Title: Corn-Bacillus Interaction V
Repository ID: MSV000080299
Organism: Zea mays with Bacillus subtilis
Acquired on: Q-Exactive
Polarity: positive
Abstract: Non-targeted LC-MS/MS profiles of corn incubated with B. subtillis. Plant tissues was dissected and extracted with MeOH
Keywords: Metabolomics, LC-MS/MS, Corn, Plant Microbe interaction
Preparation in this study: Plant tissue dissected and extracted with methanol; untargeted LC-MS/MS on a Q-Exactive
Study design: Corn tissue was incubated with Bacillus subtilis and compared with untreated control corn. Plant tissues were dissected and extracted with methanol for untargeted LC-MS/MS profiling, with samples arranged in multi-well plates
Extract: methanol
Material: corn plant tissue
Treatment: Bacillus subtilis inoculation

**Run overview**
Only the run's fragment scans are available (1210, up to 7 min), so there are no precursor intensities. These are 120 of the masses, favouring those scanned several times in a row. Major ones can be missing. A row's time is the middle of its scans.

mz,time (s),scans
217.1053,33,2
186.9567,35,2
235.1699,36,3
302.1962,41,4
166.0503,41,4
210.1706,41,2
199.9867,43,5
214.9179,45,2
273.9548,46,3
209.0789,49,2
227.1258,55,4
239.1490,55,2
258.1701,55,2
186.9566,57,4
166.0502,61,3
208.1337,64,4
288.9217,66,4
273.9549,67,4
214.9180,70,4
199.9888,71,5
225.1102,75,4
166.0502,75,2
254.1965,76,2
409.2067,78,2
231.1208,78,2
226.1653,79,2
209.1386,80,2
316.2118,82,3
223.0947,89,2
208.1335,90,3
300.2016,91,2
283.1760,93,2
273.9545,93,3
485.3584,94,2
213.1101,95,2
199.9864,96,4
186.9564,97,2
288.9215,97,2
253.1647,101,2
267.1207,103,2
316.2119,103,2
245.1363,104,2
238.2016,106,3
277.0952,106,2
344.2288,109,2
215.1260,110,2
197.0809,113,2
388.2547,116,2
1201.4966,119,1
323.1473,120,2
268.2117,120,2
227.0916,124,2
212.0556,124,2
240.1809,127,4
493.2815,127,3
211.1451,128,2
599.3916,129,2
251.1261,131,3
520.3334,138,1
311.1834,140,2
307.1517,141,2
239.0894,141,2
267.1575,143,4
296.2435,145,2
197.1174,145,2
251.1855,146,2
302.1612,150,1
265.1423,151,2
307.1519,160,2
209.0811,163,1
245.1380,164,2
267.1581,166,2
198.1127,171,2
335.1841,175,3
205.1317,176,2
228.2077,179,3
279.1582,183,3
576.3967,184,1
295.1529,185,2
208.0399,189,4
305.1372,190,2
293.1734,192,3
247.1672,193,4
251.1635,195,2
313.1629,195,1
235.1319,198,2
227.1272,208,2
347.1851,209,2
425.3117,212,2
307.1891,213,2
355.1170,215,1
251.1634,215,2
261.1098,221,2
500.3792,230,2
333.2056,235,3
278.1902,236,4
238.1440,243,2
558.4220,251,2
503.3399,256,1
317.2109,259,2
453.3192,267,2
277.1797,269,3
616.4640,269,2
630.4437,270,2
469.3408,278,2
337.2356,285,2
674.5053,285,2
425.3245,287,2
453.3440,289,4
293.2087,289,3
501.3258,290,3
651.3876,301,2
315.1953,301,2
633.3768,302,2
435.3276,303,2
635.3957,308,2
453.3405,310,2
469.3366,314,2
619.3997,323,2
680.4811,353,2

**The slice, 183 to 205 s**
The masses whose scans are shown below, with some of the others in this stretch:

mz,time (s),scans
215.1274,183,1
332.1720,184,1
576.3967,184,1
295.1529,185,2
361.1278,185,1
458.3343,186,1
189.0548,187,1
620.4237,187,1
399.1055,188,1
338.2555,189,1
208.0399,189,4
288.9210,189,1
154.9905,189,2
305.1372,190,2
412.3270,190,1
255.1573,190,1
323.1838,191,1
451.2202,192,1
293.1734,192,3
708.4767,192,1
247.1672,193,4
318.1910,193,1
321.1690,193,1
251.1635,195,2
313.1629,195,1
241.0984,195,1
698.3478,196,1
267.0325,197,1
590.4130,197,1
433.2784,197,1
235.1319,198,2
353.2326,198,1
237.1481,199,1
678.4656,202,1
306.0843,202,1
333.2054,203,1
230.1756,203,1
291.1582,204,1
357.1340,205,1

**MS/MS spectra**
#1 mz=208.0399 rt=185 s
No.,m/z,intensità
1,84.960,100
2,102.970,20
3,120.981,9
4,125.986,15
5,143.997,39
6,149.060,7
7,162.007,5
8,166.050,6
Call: Reads as calcium adduct ion (CaC7H10N3O2+).

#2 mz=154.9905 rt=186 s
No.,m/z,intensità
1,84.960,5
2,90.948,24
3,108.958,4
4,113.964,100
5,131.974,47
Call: Likely inorganic or metal-containing ion.

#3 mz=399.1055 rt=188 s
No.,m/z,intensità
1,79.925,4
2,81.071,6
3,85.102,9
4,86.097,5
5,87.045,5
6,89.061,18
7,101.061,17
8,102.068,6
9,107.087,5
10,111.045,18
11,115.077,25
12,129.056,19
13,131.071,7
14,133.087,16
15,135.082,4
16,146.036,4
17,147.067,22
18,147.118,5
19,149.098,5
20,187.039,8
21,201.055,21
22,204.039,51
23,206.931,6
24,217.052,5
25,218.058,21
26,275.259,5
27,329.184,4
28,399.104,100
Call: Low-mass fragments fit 101.061 C5H9O2+, 89.061 C4H9O2+, 87.045 C4H7O2+, 86.097 C5H12N+, 85.102 C6H13+, 81.071 C6H9+. No confident formula. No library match.

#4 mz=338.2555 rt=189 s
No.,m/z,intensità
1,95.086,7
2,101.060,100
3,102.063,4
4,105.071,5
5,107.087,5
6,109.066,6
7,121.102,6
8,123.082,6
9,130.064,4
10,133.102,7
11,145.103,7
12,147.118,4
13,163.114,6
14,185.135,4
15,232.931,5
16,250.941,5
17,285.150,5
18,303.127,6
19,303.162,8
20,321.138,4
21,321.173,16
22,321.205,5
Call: Likely formula C16H32O6 ([M+NH4]+, ion C16H36NO6+). A better scan would help confirm this.
Peak assignments:
  95.086 C7H11+
  101.060 C5H9O2+
  109.066 C7H9O+

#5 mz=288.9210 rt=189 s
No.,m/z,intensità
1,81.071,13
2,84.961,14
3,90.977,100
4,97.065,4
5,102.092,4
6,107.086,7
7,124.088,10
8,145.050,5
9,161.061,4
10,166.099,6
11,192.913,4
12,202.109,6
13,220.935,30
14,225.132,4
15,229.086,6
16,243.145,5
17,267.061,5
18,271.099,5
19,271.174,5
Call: Likely inorganic or metal-containing ion. A better scan would help confirm this.

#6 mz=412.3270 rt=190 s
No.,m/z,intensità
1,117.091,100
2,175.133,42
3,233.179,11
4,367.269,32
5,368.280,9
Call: Tentative composition C20H46NO7+.
Possible structures for C20H42O7 [M+NH4]+ (probability):
  CCOCC(C)OCC(C)OCC(C)OCC(C)OCC(C)OCC(C)O 0.32
  CCOC(C)COC(C)COC(C)COC(C)COC(C)COC(C)CO 0.15
  other 0.53
Peak assignments:
  117.091 C6H13O2+
  175.133 C9H19O3+
  367.269 C18H39O7+ (loss of C2H7N)

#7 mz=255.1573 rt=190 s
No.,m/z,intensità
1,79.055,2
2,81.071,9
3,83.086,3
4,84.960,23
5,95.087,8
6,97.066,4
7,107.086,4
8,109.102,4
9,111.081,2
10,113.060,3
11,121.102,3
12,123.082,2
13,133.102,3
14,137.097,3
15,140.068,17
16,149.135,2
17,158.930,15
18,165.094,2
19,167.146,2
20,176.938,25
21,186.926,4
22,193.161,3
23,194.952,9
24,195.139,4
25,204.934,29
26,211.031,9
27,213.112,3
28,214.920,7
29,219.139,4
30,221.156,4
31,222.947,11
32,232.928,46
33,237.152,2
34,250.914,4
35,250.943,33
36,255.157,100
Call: Low-mass fragments fit 83.086 C6H11+. No confident formula. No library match.

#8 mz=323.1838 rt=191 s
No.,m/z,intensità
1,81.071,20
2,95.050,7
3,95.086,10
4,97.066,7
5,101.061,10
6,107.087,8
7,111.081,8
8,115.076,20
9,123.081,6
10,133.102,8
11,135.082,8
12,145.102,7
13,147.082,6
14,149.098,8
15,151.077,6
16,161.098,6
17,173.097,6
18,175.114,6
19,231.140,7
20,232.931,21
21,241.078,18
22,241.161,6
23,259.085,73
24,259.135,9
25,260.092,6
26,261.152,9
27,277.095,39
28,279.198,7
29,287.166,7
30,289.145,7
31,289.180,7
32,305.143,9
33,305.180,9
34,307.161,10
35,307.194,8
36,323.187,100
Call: Tentative composition C18H27O5+. A better scan would help confirm this.

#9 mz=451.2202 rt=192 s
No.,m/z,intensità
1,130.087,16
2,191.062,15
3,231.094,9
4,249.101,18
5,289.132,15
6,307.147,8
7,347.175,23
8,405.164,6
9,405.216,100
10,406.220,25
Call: Losses from the precursor: CH2O2 to 405.216. Low-mass fragments fit 130.087 C6H12NO2+. No confident formula. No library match.

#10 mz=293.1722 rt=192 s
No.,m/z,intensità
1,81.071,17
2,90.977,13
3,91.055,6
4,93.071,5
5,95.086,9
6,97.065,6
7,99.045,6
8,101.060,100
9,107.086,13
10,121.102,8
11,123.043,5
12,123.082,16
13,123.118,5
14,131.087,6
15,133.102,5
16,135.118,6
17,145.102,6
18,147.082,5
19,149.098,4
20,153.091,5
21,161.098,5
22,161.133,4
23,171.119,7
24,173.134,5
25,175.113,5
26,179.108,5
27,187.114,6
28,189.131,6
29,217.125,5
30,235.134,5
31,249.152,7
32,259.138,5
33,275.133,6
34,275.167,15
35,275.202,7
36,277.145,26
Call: Low-mass fragments fit 107.086 C8H11+, 99.045 C5H7O2+, 97.065 C6H9O+, 95.086 C7H11+, 91.055 C7H7+, 81.071 C6H9+. No confident formula. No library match.

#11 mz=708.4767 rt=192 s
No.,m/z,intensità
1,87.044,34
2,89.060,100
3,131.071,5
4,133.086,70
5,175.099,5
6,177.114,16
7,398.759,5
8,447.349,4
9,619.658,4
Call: Likely formula C32H66O15 ([M+NH4]+, ion C32H70NO15+).
Peak assignments:
  87.044 C4H7O2+
  89.060 C4H9O2+
  131.071 C6H11O3+
  133.086 C6H13O3+
  177.114 C11H15NO+•

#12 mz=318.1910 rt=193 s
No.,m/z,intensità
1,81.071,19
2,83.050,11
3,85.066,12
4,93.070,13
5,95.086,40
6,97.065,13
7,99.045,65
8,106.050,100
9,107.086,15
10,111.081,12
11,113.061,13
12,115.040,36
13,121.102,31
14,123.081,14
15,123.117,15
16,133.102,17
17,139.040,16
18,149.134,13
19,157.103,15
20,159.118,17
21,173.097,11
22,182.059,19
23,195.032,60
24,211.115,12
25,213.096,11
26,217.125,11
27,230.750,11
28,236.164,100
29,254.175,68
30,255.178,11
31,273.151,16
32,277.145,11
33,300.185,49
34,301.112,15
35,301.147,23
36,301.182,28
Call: Tentative composition C15H28NO6+.
Peak assignments:
  81.071 C6H9+
  85.066 C5H9O+
  93.070 C7H9+
  95.086 C7H11+
  97.065 C6H9O+
  99.045 C5H7O2+
  107.086 C8H11+
  121.102 C9H13+ (loss of C6H15NO6)
  123.081 C8H11O+ (loss of C7H17NO5)
  123.117 C9H15+ (loss of C6H13NO6)
  133.102 C10H13+
  159.118 C12H15+
  173.097 C12H13O+
  236.164 C14H22NO2+
  254.175 C14H24NO3+ (loss of CH2O2 + H2O)

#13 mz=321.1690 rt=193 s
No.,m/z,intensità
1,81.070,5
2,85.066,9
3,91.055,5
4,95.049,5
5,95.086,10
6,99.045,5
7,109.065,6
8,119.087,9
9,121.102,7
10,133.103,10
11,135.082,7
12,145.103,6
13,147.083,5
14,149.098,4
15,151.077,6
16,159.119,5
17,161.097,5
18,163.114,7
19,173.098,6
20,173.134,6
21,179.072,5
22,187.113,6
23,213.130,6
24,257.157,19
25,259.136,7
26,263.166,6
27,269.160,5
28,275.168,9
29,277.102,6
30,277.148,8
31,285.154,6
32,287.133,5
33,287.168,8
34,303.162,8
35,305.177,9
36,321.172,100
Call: Low-mass fragments fit 109.065 C7H9O+, 99.045 C5H7O2+, 95.086 C7H11+, 95.049 C6H7O+, 91.055 C7H7+, 81.070 C6H9+. No confident formula. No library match.

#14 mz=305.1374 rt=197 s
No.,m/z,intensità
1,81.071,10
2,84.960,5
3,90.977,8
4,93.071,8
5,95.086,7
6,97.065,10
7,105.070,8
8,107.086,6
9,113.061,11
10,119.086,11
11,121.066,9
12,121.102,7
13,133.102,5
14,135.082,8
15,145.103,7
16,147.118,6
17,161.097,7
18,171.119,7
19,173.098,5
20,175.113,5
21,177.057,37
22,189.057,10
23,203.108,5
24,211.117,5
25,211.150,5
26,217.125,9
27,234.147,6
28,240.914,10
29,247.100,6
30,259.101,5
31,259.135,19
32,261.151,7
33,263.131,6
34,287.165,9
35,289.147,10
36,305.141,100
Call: Low-mass fragments fit 147.118 C11H15+, 133.102 C10H13+, 119.086 C9H11+, 107.086 C8H11+, 105.070 C8H9+, 97.065 C6H9O+, 95.086 C7H11+, 93.071 C7H9+, 81.071 C6H9+. No confident formula. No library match.

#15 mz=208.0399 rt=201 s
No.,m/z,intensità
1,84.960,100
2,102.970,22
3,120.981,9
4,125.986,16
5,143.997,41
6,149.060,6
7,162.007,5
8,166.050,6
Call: Reads as calcium adduct ion (CaC7H10N3O2+).

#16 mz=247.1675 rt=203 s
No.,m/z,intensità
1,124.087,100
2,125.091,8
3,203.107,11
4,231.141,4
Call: Tentative composition C12H19N6+. A better scan would help confirm this.
Peak assignments:
  124.087 C6H10N3+ (loss of C6H9N3)

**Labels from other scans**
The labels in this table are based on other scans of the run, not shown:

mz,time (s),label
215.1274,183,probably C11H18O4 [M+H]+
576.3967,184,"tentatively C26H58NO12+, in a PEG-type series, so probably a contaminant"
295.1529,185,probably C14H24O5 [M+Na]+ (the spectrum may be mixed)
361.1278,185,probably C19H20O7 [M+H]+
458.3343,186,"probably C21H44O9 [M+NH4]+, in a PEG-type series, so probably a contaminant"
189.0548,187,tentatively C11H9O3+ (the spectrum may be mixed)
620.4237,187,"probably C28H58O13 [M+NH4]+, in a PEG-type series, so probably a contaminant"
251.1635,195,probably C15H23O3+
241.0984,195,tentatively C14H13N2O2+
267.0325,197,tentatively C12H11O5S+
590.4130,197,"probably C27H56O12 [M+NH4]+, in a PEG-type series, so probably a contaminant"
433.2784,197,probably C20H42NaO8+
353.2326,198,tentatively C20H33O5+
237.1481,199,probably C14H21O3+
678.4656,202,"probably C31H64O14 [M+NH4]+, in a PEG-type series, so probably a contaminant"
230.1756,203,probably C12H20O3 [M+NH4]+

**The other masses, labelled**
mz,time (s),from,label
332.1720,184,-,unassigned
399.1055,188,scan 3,unassigned
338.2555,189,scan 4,probably C16H32O6 [M+NH4]+
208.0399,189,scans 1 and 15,probably a calcium adduct ion
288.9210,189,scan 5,probably an inorganic or metal-containing ion
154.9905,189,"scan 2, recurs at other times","probably an inorganic or metal-containing ion (perhaps background, or a peak's tail)"
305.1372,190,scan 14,unassigned
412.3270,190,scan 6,tentatively C20H46NO7+
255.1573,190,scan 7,unassigned
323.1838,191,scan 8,tentatively C18H27O5+
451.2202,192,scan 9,unassigned
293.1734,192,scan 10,unassigned
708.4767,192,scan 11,"probably C32H66O15 [M+NH4]+, in a PEG-type series, so probably a contaminant"
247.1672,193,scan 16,tentatively C12H19N6+
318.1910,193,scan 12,tentatively C15H28NO6+
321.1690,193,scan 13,unassigned
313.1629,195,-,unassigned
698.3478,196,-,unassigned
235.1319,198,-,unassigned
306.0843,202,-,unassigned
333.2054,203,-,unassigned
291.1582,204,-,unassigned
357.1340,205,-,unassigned